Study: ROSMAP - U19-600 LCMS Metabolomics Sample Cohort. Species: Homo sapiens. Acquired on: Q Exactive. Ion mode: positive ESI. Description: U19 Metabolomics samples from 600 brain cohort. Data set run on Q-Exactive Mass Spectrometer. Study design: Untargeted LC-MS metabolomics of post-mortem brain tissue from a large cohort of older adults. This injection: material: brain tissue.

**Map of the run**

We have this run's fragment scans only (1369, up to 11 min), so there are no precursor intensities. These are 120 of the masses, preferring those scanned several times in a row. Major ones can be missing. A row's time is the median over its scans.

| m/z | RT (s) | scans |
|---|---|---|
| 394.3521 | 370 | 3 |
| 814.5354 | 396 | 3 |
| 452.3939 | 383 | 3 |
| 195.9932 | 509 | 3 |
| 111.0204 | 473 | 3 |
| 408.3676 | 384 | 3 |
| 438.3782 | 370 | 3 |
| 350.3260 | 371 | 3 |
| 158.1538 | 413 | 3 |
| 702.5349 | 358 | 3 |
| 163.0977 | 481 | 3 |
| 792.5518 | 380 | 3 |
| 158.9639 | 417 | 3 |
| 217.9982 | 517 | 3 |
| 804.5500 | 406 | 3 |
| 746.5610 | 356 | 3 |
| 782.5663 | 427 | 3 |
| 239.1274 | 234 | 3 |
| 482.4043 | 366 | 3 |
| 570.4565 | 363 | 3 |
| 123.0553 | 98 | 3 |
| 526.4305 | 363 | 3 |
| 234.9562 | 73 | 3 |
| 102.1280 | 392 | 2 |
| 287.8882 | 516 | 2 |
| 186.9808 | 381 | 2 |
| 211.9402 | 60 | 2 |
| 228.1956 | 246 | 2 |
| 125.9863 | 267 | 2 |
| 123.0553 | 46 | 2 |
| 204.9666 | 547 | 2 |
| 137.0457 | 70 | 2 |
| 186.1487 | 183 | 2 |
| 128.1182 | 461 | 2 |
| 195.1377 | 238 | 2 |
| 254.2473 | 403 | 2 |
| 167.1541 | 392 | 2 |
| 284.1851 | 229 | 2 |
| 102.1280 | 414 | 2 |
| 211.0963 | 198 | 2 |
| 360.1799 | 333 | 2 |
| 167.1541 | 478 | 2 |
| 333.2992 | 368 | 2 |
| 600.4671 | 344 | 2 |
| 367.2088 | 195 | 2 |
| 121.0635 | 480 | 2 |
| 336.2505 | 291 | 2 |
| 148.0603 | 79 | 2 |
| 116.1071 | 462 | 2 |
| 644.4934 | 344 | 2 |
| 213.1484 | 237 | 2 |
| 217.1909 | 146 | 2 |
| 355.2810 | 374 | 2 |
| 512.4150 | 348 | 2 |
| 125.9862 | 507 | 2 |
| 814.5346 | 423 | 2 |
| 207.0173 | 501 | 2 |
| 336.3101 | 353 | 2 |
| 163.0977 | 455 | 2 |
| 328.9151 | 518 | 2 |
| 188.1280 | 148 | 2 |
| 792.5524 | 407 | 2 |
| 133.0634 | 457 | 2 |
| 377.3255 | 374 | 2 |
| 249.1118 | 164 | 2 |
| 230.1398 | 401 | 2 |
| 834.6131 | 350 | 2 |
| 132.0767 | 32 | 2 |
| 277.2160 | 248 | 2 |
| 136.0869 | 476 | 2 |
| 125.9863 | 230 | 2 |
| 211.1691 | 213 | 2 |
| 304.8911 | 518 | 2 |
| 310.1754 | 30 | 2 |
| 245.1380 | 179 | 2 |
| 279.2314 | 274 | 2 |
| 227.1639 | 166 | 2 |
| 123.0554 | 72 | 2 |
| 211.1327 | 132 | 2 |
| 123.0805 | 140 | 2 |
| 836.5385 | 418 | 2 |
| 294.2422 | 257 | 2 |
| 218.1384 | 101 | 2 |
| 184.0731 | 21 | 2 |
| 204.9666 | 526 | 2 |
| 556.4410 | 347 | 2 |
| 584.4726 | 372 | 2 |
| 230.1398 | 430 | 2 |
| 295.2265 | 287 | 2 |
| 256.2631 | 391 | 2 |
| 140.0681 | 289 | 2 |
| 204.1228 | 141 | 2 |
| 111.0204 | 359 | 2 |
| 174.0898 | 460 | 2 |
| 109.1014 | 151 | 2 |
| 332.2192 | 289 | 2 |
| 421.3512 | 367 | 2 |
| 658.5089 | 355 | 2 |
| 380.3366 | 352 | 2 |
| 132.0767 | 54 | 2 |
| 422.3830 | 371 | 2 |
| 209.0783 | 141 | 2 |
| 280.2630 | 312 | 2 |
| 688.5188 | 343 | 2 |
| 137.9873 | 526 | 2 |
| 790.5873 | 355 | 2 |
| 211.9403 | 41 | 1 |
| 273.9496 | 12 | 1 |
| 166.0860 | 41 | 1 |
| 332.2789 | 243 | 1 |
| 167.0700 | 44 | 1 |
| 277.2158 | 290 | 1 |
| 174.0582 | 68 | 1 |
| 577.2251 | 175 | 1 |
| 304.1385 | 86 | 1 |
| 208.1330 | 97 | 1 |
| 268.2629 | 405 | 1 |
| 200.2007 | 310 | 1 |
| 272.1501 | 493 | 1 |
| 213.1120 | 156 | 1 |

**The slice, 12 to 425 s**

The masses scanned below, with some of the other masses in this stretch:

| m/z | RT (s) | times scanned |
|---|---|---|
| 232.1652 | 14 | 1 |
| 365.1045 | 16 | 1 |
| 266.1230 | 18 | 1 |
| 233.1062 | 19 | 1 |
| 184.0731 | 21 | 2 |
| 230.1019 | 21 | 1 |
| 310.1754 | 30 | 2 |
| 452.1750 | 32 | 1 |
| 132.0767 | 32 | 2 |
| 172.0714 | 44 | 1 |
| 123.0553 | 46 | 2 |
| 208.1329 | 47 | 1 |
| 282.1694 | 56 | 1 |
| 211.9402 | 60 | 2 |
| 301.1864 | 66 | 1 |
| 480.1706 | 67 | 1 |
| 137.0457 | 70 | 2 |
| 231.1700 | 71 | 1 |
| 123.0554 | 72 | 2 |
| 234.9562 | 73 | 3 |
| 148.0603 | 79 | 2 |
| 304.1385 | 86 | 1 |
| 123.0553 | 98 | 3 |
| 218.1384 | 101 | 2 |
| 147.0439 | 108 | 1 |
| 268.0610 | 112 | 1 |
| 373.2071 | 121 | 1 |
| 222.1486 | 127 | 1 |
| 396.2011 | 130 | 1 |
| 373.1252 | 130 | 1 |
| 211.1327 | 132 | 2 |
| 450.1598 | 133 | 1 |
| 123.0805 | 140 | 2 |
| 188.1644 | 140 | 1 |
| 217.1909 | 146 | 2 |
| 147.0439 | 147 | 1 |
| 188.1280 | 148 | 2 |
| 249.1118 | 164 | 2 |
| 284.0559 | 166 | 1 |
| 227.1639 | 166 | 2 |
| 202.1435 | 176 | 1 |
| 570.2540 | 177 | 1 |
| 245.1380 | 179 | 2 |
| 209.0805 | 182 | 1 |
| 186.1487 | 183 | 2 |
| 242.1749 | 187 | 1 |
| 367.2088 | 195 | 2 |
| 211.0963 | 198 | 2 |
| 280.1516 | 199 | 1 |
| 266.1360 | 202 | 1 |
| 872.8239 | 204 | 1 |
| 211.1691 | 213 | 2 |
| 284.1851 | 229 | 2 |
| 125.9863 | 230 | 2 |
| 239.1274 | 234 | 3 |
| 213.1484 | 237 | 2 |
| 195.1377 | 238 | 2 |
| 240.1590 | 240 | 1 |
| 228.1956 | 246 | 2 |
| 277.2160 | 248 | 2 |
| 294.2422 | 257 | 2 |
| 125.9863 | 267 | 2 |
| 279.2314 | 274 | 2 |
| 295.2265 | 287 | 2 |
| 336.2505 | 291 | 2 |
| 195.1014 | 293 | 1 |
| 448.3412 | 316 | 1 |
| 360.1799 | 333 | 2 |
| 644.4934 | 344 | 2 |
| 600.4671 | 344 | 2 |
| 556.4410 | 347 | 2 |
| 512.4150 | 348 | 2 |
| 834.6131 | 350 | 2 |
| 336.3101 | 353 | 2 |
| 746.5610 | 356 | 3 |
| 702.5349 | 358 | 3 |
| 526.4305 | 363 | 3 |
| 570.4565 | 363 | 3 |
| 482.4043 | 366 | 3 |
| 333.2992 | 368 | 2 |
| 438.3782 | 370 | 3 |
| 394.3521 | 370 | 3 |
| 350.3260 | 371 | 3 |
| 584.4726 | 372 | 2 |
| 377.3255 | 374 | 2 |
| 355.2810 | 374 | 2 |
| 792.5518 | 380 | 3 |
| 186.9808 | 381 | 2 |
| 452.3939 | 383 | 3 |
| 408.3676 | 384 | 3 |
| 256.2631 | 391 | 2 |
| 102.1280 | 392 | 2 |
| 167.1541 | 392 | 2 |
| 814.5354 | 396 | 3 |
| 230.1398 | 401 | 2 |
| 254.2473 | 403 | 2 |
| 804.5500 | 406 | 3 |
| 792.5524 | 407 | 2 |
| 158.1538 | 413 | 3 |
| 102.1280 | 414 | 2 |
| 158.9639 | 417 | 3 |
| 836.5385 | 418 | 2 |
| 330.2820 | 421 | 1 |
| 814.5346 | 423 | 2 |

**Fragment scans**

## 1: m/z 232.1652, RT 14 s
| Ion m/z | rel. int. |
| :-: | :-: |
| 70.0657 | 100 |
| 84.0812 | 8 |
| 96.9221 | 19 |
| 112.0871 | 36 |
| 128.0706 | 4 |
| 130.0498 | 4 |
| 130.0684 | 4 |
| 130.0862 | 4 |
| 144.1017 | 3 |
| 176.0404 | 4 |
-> The ion is C10H22N3O3+. Another ion of the same compound would help confirm this.
Peak formulas, by exact mass: 70.0657 C4H8N+; 84.0812 C5H10N+; 112.0871 C5H10N3+; 128.0706 C6H10NO2+

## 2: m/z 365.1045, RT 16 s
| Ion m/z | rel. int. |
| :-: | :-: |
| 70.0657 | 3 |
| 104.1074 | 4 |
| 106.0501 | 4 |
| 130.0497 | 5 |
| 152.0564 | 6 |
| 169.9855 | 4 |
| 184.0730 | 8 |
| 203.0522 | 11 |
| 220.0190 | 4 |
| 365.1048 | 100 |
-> Mass differences fit C6H10O5 to 203.0522. Fragments with one fitting formula: 130.0497 C5H8NO3+, 106.0501 C3H8NO3+, 104.1074 C5H14NO+. No formula scored well. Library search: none.

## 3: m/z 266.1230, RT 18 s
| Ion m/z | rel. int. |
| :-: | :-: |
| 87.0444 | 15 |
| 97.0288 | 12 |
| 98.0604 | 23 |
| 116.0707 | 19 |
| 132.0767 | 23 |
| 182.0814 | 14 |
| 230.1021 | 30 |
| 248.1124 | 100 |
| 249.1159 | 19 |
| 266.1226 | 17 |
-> Likely formula C10H19NO7 ([M+H]+, ion C10H20NO7+).
Peak formulas, by exact mass: 87.0444 C4H7O2+; 97.0288 C5H5O2+; 98.0604 C5H8NO+; 116.0707 C5H10NO2+; 182.0814 C9H12NO3+; 230.1021 C10H16NO5+ loss of 2 H2O; 248.1124 C10H18NO6+ loss of H2O; 266.1226 C10H20NO7+ (precursor)
Ranked candidates for C10H19NO7 [M+H]+: 1-[(3-carboxypropyl)amino]-1-deoxy-fructofuranose, O=C(O)CCCNCC1(O)OC(CO)C(O)C1O, p=0.13; O=CC(NCCCC(=O)O)C(O)C(O)C(O)CO (in silico), p=0.05; O=C(O)CCCNCC(=O)C(O)C(O)C(O)CO, p=0.04; none of these, p=0.78

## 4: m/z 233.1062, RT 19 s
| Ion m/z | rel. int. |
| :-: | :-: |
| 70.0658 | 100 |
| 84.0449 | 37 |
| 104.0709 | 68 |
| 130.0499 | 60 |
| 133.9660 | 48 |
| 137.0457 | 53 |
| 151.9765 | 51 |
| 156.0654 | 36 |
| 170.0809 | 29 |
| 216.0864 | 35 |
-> Fragments with one fitting formula: 104.0709 C4H10NO2+, 84.0449 C4H6NO+. No formula scored well. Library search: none.

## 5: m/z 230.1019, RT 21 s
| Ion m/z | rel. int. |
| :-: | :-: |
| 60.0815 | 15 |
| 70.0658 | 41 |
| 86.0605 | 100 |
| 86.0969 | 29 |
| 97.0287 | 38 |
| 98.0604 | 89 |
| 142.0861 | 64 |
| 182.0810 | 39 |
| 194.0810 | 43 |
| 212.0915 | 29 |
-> Appears at about the same time as scan 3, and together they fit one molecule, C10H19NO7, as [M+H]+ there and [M+H-2H2O]+ here. The ion is then C10H16NO5+.
Peak formulas, by exact mass: 60.0815 C3H10N+; 70.0658 C4H8N+; 86.0605 C4H8NO+; 86.0969 C5H12N+; 97.0287 C5H5O2+; 98.0604 C5H8NO+; 142.0861 C7H12NO2+ loss of C3H4O3; 182.0810 C9H12NO3+ loss of CH4O2; 194.0810 C10H12NO3+ loss of 2 H2O; 212.0915 C10H14NO4+ loss of H2O

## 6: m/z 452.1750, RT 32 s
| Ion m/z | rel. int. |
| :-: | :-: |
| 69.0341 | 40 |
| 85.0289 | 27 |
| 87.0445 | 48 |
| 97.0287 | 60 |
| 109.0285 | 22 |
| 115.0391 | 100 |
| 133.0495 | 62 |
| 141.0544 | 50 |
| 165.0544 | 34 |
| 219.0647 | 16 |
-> [M+NH4]+ of C18H26O12; a weak lead is COc1cc(OC2OC(COC3OCC(O)(CO)C3O)C(O)C(O)C2O)ccc1O or something close to it.
Peak formulas, by exact mass: 69.0341 C4H5O+; 85.0289 C4H5O2+; 87.0445 C4H7O2+; 97.0287 C5H5O2+; 109.0285 C6H5O2+; 115.0391 C5H7O3+; 133.0495 C5H9O4+; 141.0544 C7H9O3+; 165.0544 C9H9O3+; 219.0647 C12H11O4+
Ranked candidates for C18H26O12 [M+NH4]+: COc1cc(OC2OC(COC3OCC(O)(CO)C3O)C(O)C(O)C2O)ccc1O, p=0.32; COc1cc(OC2OC(CO)C(O)C(O)C2OC2OCC(O)(CO)C2O)ccc1O, p=0.05; none of these, p=0.63

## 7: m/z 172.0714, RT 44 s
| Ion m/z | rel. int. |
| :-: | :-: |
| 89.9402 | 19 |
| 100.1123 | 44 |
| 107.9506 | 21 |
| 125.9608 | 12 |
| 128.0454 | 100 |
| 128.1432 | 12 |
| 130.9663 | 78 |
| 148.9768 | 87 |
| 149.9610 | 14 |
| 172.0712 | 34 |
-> [M+H]+ of C6H9N3O3, probably Metronidazole, Cc1ncc([N+](=O)[O-])n1CCO. Some main peaks are unassigned, so the spectrum may be mixed.

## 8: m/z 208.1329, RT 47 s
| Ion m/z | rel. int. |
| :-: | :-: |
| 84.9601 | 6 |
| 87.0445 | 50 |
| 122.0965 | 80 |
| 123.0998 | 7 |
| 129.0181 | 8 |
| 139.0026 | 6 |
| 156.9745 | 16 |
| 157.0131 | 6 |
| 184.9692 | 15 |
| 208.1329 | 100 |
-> The ion is C12H18NO2+.
Peak formulas, by exact mass: 87.0445 C4H7O2+; 122.0965 C8H12N+ loss of C4H6O2; 208.1329 C12H18NO2+ (precursor)
Ranked candidates for C12H18NO2 [M]+: 4-(2,4,6-trimethylpyridin-1-ium-1-yl)butanoic acid, Cc1cc(C)[n+](CCCC(=O)O)c(C)c1, p=0.44; none of these, p=0.56

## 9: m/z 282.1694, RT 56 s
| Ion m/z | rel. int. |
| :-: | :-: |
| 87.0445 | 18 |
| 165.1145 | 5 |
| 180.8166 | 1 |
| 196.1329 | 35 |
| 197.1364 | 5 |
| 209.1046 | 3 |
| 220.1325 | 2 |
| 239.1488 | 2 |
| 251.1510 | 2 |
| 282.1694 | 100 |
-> The ion is C15H24NO4+.
Peak formulas, by exact mass: 87.0445 C4H7O2+; 165.1145 C10H15NO+•; 196.1329 C11H18NO2+ loss of C4H6O2; 282.1694 C15H24NO4+ (precursor)

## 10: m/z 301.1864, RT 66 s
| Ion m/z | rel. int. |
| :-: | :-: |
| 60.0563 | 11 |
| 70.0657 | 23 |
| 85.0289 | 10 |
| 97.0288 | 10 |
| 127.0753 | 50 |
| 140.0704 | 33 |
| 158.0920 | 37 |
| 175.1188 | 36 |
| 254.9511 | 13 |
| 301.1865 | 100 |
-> Likely formula C13H24N4O4 ([M+H]+, ion C13H25N4O4+).
Peak formulas, by exact mass: 70.0657 C4H8N+; 85.0289 C4H5O2+; 97.0288 C5H5O2+; 127.0753 C7H11O2+; 140.0704 C7H10NO2+; 158.0920 C6H12N3O2+; 175.1188 C6H15N4O2+; 301.1865 C13H25N4O4+ (precursor)

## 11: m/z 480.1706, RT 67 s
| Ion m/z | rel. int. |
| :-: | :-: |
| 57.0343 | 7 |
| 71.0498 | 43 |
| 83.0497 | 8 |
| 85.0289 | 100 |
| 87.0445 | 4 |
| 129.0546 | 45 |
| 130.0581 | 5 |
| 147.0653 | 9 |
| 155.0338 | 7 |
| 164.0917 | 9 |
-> Likely formula C19H26O13 ([M+NH4]+, ion C19H30NO13+).
Peak formulas, by exact mass: 57.0343 C3H5O+; 71.0498 C4H7O+; 83.0497 C5H7O+; 85.0289 C4H5O2+; 87.0445 C4H7O2+; 129.0546 C6H9O3+; 147.0653 C6H11O4+; 155.0338 C7H7O4+; 164.0917 C6H14NO4+

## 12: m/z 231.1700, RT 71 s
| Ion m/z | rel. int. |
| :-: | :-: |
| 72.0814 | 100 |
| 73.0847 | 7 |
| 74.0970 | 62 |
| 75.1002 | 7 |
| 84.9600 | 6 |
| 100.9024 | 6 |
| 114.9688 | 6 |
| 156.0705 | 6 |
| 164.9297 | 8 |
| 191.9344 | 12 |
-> Likely formula C11H22N2O3 ([M+H]+, ion C11H23N2O3+). This scan alone may not settle the call.
Peak formulas, by exact mass: 72.0814 C4H10N+; 74.0970 C4H12N+
Ranked candidates for C11H22N2O3 [M+H]+: Valylleucine, CC(C)CC(NC(=O)C(N)C(C)C)C(=O)O, p=0.07; ValylIsoleucine, CCC(C)C(NC(=O)C(N)C(C)C)C(=O)O, p=0.04; none of these, p=0.89

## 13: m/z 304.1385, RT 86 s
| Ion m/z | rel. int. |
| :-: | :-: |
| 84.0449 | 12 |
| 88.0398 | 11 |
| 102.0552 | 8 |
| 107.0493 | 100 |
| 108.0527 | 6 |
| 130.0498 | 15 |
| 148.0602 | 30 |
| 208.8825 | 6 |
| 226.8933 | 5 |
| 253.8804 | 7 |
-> The ion is C13H22NO7+.
Peak formulas, by exact mass: 107.0493 C7H7O+

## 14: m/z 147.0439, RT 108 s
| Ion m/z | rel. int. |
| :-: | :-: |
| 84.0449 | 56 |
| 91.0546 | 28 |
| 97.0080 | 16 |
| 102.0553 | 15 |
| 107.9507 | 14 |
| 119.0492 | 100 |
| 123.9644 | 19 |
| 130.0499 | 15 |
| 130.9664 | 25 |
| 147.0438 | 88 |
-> The ion is C9H7O2+.

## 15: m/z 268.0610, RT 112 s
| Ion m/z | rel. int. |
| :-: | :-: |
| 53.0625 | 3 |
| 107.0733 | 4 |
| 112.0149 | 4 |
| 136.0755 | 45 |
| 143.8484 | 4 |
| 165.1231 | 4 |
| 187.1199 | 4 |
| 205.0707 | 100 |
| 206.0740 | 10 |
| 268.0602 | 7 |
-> [M+H]+ of C10H12F3NO2S, probably Cc1c(OCC(F)(F)F)ccnc1CS(C)=O.
Peak formulas, by exact mass: 136.0755 C8H10NO+; 205.0707 C9H10F3NO+•; 268.0602 C10H13F3NO2S+ (precursor)
Ranked candidates for C10H12F3NO2S [M+H]+: Cc1c(OCC(F)(F)F)ccnc1CS(C)=O, p=0.78; none of these, p=0.22

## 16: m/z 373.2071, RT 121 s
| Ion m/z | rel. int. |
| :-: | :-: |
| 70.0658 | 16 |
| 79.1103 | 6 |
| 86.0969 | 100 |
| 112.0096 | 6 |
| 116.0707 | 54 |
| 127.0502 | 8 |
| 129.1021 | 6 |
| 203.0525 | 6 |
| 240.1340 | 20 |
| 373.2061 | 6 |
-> Likely formula C16H28N4O6 ([M+H]+, ion C16H29N4O6+).
Peak formulas, by exact mass: 70.0658 C4H8N+; 86.0969 C5H12N+; 116.0707 C5H10NO2+; 127.0502 C5H7N2O2+; 129.1021 C6H13N2O+; 240.1340 C11H18N3O3+; 373.2061 C16H29N4O6+ (precursor)

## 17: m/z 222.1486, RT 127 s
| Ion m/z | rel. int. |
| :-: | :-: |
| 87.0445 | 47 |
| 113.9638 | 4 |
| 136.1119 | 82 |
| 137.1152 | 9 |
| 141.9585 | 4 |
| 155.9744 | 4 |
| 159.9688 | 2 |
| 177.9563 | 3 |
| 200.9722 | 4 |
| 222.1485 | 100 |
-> The ion is C13H20NO2+.
Peak formulas, by exact mass: 87.0445 C4H7O2+; 136.1119 C9H14N+ loss of C4H6O2; 222.1485 C13H20NO2+ (precursor)

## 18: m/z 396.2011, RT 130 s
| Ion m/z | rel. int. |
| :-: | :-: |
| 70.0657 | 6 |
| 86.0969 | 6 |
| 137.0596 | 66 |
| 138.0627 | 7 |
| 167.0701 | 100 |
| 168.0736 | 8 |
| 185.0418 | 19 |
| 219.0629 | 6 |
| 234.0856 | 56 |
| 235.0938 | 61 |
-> Likely formula C20H26O7 ([M+NH4]+, ion C20H30NO7+).
Peak formulas, by exact mass: 137.0596 C8H9O2+; 167.0701 C9H11O3+
Ranked candidates for C20H26O7 [M+NH4]+: 4,7,9,9'-Tetrahydroxy-3,3'-dimethoxy-8-O-4'-neolignan, COc1cc(C(O)C(CO)Oc2ccc(CCCO)cc2OC)ccc1O, p=0.08; CCOC(c1ccc(O)c(OC)c1)C(CO)c1cc(OC)c(O)c(OC)c1, p=0.03; COc1cc(C(OC)C(CO)Oc2ccc(C(C)O)cc2OC)ccc1O (in silico), p=0.03; none of these, p=0.86

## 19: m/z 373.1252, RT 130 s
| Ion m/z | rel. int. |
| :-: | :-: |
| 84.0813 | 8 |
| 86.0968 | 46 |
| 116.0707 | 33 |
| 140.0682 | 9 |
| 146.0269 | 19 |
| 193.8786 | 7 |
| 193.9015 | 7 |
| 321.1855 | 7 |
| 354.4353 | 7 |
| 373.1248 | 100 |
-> Fragments with one fitting formula: 116.0707 C5H10NO2+, 86.0968 C5H12N+, 84.0813 C5H10N+. No formula scored well. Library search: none.

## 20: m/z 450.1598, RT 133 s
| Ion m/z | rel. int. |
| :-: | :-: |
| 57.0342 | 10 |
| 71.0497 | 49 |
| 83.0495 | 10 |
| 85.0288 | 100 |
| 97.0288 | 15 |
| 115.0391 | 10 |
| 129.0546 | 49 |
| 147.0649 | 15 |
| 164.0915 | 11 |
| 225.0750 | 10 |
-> Likely formula C18H24O12 ([M+NH4]+, ion C18H28NO12+).
Peak formulas, by exact mass: 57.0342 C3H5O+; 71.0497 C4H7O+; 83.0495 C5H7O+; 85.0288 C4H5O2+; 97.0288 C5H5O2+; 115.0391 C5H7O3+; 129.0546 C6H9O3+; 147.0649 C6H11O4+; 164.0915 C6H14NO4+

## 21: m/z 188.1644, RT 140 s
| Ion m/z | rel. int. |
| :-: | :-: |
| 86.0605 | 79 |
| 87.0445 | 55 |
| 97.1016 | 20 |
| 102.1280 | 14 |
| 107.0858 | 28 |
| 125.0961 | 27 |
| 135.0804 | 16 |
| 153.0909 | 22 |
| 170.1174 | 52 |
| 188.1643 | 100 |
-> Likely formula C10H21NO2 ([M+H]+, ion C10H22NO2+).
Peak formulas, by exact mass: 86.0605 C4H8NO+; 87.0445 C4H7O2+; 97.1016 C7H13+ loss of C3H9NO2; 102.1280 C6H16N+ loss of C4H6O2; 107.0858 C8H11+; 125.0961 C8H13O+; 188.1643 C10H22NO2+ (precursor)

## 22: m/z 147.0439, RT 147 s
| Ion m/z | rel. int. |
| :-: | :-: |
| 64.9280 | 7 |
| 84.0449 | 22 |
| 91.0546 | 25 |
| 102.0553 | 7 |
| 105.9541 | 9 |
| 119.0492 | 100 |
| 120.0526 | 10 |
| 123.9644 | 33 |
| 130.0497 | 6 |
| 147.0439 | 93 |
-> The ion is C9H7O2+.
Peak formulas, by exact mass: 91.0546 C7H7+ loss of C2O2; 119.0492 C8H7O+ loss of CO; 147.0439 C9H7O2+ (precursor)

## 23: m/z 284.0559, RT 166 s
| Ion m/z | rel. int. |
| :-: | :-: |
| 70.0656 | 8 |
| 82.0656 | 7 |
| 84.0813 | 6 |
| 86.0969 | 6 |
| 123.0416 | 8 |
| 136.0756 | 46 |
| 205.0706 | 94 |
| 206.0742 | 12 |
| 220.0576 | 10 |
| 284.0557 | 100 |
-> [M+H]+ of C10H12F3NO3S; a weak lead is Cc1c(OCC(F)(F)F)ccnc1CS(=O)CO or something close to it.
Peak formulas, by exact mass: 70.0656 C4H8N+; 82.0656 C5H8N+; 84.0813 C5H10N+; 86.0969 C5H12N+; 123.0416 C5H6F3+; 136.0756 C8H10NO+; 205.0706 C9H10F3NO+•; 220.0576 C9H9F3NO2+ loss of CH4OS; 284.0557 C10H13F3NO3S+ (precursor)
Ranked candidates for C10H12F3NO3S [M+H]+: Cc1c(OCC(F)(F)F)ccnc1CS(=O)CO, p=0.18; Cc1c(OCC(F)(F)F)ccnc1CS(C)(=O)=O, p=0.07; none of these, p=0.75

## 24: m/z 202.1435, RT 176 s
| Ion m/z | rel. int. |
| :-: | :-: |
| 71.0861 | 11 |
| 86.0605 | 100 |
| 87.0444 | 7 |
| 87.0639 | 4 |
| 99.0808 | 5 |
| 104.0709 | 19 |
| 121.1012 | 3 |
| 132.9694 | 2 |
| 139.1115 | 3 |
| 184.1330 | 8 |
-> GABA-C6:0, C10H19NO3, [M+H]+, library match (level 2). SMILES CCCCCC(=O)NCCCC(=O)O.
Peak formulas, by exact mass: 86.0605 C4H8NO+; 87.0444 C4H7O2+ (piece *CCCC(=O)O); 99.0808 C6H11O+ (piece *C(=O)CCCCC); 104.0709 C4H10NO2+ (piece *NCCCC(=O)O)

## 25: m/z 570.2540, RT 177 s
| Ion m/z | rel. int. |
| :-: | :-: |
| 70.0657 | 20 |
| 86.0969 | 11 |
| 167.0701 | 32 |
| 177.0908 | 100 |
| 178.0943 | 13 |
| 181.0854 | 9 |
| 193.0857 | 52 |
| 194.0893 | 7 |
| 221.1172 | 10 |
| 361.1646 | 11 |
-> Likely formula C27H36O12 ([M+NH4]+, ion C27H40NO12+).
Peak formulas, by exact mass: 167.0701 C9H11O3+; 177.0908 C11H13O2+; 181.0854 C10H13O3+; 193.0857 C11H13O3+; 221.1172 C13H17O3+; 361.1646 C20H25O6+

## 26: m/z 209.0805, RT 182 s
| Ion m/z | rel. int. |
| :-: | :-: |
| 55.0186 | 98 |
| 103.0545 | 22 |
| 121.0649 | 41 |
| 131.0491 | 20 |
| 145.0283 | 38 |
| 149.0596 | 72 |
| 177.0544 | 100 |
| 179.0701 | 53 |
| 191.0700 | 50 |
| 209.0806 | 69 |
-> [M+H]+ of C11H12O4, probably Sinapaldehyde, COc1cc(C=CC=O)cc(OC)c1O. Likely class: Phenols.
Peak formulas, by exact mass: 55.0186 C3H3O+; 103.0545 C8H7+; 121.0649 C8H9O+ loss of C3H4O3; 131.0491 C9H7O+ loss of C2H6O3; 145.0283 C9H5O2+; 149.0596 C9H9O2+ loss of C2H4O2; 177.0544 C10H9O3+ feruloyl acylium; 179.0701 C10H11O3+ loss of CH2O; 191.0700 C11H11O3+ loss of H2O; 209.0806 C11H13O4+ (precursor)
Ranked candidates for C11H12O4 [M+H]+: Sinapaldehyde, COc1cc(C=CC=O)cc(OC)c1O, p=0.81; none of these, p=0.19

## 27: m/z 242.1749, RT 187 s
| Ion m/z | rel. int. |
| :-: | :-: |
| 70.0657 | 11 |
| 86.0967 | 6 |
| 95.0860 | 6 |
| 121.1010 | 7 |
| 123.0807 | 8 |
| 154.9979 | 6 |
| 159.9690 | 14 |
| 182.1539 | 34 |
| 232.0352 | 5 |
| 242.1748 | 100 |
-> Ion formula probably C13H24NO3+.
Peak formulas, by exact mass: 70.0657 C4H8N+; 86.0967 C5H12N+; 95.0860 C7H11+; 121.1010 C9H13+; 123.0807 C8H11O+; 182.1539 C11H20NO+ loss of C2H4O2; 242.1748 C13H24NO3+ (precursor)

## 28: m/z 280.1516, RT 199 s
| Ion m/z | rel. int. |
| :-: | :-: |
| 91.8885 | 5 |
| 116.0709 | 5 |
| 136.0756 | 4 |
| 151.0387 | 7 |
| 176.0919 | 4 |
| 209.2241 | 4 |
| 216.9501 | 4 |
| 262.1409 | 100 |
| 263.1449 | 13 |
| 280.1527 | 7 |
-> The ion is C13H23NNaO4+. Another ion of the same compound would help confirm this.
Peak formulas, by exact mass: 116.0709 C5H10NO2+; 151.0387 C8H7O3+; 262.1409 C13H21NNaO3+ loss of H2O; 280.1527 C13H23NNaO4+ (precursor)

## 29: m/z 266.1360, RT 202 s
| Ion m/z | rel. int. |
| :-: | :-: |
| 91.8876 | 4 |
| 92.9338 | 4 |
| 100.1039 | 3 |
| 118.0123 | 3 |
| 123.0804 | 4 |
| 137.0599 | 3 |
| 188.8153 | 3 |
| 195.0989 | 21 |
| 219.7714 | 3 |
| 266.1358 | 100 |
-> The ion is C12H21NNaO4+. Another ion of the same compound would help confirm this.
Peak formulas, by exact mass: 123.0804 C8H11O+; 137.0599 C8H9O2+; 195.0989 C9H16NaO3+ loss of C3H5NO; 266.1358 C12H21NNaO4+ (precursor)

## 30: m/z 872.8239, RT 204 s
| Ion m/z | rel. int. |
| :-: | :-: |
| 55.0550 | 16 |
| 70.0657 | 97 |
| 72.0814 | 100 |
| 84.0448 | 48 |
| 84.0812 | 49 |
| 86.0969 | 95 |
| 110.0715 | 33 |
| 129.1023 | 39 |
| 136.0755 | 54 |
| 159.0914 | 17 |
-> Fragments with one fitting formula: 136.0755 C8H10NO+, 129.1023 C6H13N2O+, 110.0715 C5H8N3+, 86.0969 C5H12N+, 84.0812 C5H10N+, 84.0448 C4H6NO+, 72.0814 C4H10N+. No formula scored well. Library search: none.

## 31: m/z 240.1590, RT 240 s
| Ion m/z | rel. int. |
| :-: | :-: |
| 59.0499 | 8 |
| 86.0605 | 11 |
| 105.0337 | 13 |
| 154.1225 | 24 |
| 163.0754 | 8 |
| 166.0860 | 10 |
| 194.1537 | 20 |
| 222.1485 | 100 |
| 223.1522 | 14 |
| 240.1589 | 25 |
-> Likely formula C13H21NO3 ([M+H]+, ion C13H22NO3+).
Peak formulas, by exact mass: 59.0499 C3H7O+; 86.0605 C4H8NO+; 105.0337 C7H5O+; 154.1225 C9H16NO+ loss of C4H6O2; 163.0754 C10H11O2+; 166.0860 C9H12NO2+ loss of C4H10O; 194.1537 C12H20NO+ loss of CH2O2; 222.1485 C13H20NO2+ loss of H2O; 240.1589 C13H22NO3+ (precursor)

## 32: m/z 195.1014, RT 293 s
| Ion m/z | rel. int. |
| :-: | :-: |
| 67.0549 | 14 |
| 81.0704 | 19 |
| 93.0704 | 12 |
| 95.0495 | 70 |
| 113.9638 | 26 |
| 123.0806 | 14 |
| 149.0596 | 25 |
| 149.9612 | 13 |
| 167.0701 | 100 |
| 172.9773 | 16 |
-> Likely formula C11H14O3 ([M+H]+, ion C11H15O3+).
Peak formulas, by exact mass: 67.0549 C5H7+; 81.0704 C6H9+; 93.0704 C7H9+; 95.0495 C6H7O+; 123.0806 C8H11O+ loss of C3H4O2; 149.0596 C9H9O2+ loss of C2H6O; 167.0701 C9H11O3+ loss of C2H4
Ranked candidates for C11H14O3 [M+H]+: Ethyl 4-ethoxybenzoate, CCOC(=O)c1ccc(OCC)cc1, p=0.36; none of these, p=0.64

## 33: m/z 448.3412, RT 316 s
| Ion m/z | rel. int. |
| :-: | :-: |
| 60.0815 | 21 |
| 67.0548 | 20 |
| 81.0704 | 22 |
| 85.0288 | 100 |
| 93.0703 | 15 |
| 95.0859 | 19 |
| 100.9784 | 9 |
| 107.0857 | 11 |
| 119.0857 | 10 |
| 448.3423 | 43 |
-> The ion is C27H46NO4+.
Peak formulas, by exact mass: 60.0815 C3H10N+; 67.0548 C5H7+; 81.0704 C6H9+; 85.0288 C4H5O2+; 93.0703 C7H9+; 95.0859 C7H11+; 107.0857 C8H11+; 119.0857 C9H11+; 448.3423 C27H46NO4+ (precursor)

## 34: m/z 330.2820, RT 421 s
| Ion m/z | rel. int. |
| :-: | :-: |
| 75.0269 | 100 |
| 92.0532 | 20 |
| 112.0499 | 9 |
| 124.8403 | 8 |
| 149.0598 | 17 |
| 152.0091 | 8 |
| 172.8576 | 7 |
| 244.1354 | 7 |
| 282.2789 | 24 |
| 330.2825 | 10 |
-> Mass differences fit CH4S to 282.2789. Ranked ion formulas (unconfirmed): C19H40NOS+, score 0.11. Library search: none.

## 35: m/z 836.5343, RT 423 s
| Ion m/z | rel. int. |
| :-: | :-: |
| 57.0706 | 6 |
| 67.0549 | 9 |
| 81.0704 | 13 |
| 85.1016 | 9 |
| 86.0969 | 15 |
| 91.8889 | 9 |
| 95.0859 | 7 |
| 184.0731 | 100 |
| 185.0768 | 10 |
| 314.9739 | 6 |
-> Fragments with one fitting formula: 95.0859 C7H11+, 86.0969 C5H12N+, 85.1016 C6H13+, 81.0704 C6H9+. No formula scored well. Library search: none.

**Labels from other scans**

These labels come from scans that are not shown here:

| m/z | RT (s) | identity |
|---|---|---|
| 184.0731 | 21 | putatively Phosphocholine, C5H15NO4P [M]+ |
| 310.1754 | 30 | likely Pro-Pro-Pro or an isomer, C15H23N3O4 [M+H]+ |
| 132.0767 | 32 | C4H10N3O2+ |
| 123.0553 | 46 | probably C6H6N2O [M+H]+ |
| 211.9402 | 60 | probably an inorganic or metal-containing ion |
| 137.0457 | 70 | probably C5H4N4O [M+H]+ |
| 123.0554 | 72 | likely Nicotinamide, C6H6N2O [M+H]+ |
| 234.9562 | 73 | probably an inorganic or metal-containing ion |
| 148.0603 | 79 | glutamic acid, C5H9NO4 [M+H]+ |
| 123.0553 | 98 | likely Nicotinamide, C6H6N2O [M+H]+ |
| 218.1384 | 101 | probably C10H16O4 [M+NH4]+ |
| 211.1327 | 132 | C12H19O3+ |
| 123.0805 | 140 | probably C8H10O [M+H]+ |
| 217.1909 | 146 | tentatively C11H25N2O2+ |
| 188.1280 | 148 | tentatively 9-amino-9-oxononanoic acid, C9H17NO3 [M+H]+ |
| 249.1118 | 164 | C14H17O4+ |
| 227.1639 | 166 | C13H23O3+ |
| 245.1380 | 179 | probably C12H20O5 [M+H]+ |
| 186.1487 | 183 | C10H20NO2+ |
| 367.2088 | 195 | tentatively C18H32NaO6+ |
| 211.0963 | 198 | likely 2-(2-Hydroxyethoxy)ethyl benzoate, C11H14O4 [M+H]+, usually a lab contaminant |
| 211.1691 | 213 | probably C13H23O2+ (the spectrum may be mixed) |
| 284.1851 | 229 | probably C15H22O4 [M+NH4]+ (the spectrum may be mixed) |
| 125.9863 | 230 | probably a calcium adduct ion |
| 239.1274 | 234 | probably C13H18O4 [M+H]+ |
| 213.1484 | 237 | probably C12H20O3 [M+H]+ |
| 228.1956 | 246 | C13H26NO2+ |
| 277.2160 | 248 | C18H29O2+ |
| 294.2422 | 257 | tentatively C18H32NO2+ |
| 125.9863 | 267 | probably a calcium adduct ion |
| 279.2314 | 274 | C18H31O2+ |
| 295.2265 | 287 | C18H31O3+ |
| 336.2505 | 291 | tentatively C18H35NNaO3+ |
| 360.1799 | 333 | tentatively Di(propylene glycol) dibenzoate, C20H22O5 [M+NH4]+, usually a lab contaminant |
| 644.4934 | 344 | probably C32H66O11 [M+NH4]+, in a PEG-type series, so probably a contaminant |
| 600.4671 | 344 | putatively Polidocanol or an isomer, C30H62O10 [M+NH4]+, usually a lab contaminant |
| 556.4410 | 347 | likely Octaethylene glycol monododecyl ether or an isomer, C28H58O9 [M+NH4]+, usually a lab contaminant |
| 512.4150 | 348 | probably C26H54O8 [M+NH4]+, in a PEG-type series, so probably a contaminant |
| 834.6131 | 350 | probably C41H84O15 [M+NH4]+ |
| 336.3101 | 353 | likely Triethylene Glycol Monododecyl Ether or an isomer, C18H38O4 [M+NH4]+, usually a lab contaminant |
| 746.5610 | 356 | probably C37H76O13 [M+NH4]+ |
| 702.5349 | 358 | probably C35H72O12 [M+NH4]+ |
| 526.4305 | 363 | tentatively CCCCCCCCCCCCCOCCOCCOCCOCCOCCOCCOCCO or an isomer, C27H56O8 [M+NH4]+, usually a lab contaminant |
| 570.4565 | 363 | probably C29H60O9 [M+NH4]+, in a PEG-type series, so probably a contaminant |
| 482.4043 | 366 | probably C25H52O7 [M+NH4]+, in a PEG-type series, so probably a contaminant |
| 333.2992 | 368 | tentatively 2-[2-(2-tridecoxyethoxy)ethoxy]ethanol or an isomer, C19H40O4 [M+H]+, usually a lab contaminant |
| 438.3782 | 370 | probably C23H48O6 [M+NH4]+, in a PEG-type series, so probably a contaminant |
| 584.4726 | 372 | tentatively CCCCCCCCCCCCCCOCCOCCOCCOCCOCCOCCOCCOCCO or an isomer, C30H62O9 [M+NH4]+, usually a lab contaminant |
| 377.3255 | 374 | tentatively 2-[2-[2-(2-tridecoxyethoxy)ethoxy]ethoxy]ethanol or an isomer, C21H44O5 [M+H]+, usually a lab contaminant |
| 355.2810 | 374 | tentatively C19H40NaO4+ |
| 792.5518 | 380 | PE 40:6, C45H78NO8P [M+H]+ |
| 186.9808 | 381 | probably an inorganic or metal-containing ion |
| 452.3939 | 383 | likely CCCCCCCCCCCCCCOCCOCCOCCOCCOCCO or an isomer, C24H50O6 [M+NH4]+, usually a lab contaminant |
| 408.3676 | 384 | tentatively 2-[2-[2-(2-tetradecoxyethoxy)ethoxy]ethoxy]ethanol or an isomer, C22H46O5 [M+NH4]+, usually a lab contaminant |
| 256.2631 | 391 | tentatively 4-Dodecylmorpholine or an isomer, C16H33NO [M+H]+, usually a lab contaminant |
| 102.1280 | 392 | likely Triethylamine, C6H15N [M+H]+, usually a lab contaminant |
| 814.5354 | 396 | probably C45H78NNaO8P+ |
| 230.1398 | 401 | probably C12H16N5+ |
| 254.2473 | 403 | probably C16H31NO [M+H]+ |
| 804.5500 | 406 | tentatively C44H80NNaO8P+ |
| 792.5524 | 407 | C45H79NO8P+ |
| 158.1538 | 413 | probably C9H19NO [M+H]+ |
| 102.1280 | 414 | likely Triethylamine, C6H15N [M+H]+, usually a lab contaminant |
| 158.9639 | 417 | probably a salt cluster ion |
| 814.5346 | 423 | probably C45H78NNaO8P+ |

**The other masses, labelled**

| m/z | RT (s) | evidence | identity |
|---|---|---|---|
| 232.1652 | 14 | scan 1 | probably C10H22N3O3+ |
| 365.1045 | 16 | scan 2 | unknown |
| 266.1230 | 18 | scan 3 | probably C10H19NO7 [M+H]+ |
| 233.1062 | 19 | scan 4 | unknown |
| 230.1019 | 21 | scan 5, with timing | probably [M+H-2H2O]+ of the molecule that gives 266.1230 (C10H19NO7) |
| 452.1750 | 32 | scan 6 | tentatively COc1cc(OC2OC(COC3OCC(O)(CO)C3O)C(O)C(O)C2O)ccc1O or an isomer, C18H26O12 [M+NH4]+ |
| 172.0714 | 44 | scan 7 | likely Metronidazole, C6H9N3O3 [M+H]+ (the spectrum may be mixed) |
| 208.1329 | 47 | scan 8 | C12H18NO2+ |
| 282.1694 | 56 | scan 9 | C15H24NO4+ |
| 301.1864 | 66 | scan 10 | probably C13H24N4O4 [M+H]+ |
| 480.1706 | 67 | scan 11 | probably C19H26O13 [M+NH4]+ |
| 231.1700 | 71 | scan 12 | probably C11H22N2O3 [M+H]+ |
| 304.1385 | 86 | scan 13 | C13H22NO7+ |
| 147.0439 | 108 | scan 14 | probably C9H7O2+ |
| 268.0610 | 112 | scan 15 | likely Cc1c(OCC(F)(F)F)ccnc1CS(C)=O, C10H12F3NO2S [M+H]+ |
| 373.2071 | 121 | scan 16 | probably C16H28N4O6 [M+H]+ |
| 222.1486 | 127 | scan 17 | C13H20NO2+ |
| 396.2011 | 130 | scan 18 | probably C20H26O7 [M+NH4]+ |
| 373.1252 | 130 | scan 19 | unknown |
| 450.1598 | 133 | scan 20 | probably C18H24O12 [M+NH4]+ |
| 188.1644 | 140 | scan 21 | probably C10H21NO2 [M+H]+ |
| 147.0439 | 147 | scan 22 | C9H7O2+ |
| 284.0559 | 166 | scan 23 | tentatively Cc1c(OCC(F)(F)F)ccnc1CS(=O)CO or an isomer, C10H12F3NO3S [M+H]+ |
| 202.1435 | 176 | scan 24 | putatively GABA-C6:0, C10H19NO3 [M+H]+ |
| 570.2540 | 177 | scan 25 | probably C27H36O12 [M+NH4]+ |
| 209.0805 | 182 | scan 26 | likely Sinapaldehyde, C11H12O4 [M+H]+ |
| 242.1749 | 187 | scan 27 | tentatively C13H24NO3+ |
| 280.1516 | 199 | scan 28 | probably C13H23NNaO4+ |
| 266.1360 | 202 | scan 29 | probably C12H21NNaO4+ |
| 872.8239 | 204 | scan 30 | unknown |
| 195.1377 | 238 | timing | probably [M+H-H2O]+ of the molecule that gives 213.1484 (C12H20O3) |
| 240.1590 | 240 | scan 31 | probably C13H21NO3 [M+H]+ |
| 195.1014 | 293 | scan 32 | probably C11H14O3 [M+H]+ |
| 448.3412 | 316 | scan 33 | C27H46NO4+ |
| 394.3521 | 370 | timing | probably [M+NH4]+ of the molecule that gives 377.3255 (C21H44O5), usually a lab contaminant |
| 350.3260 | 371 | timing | probably [M+NH4]+ of the molecule that gives 333.2992 (tentatively 2-[2-(2-tridecoxyethoxy)ethoxy]ethanol or an isomer), usually a lab contaminant |
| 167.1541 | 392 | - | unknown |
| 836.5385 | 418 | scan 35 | unknown |
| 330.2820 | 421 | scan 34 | unknown |

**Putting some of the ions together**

- At 18 s, 2 masses probably come from one molecule, C10H19NO7: 266.1230 [M+H]+ and 230.1019 [M+H-2H2O]+.
- At 237 s, 2 masses probably come from one molecule, C12H20O3: 213.1484 [M+H]+ and 195.1377 [M+H-H2O]+.
- At 368 s, 2 masses probably come from one molecule, tentatively 2-[2-(2-tridecoxyethoxy)ethoxy]ethanol or an isomer (C19H40O4), usually a lab contaminant: 333.2992 [M+H]+ and 350.3260 [M+NH4]+.
- At 374 s, 2 masses probably come from one molecule, tentatively 2-[2-[2-(2-tridecoxyethoxy)ethoxy]ethoxy]ethanol or an isomer (C21H44O5), usually a lab contaminant: 377.3255 [M+H]+ and 394.3521 [M+NH4]+.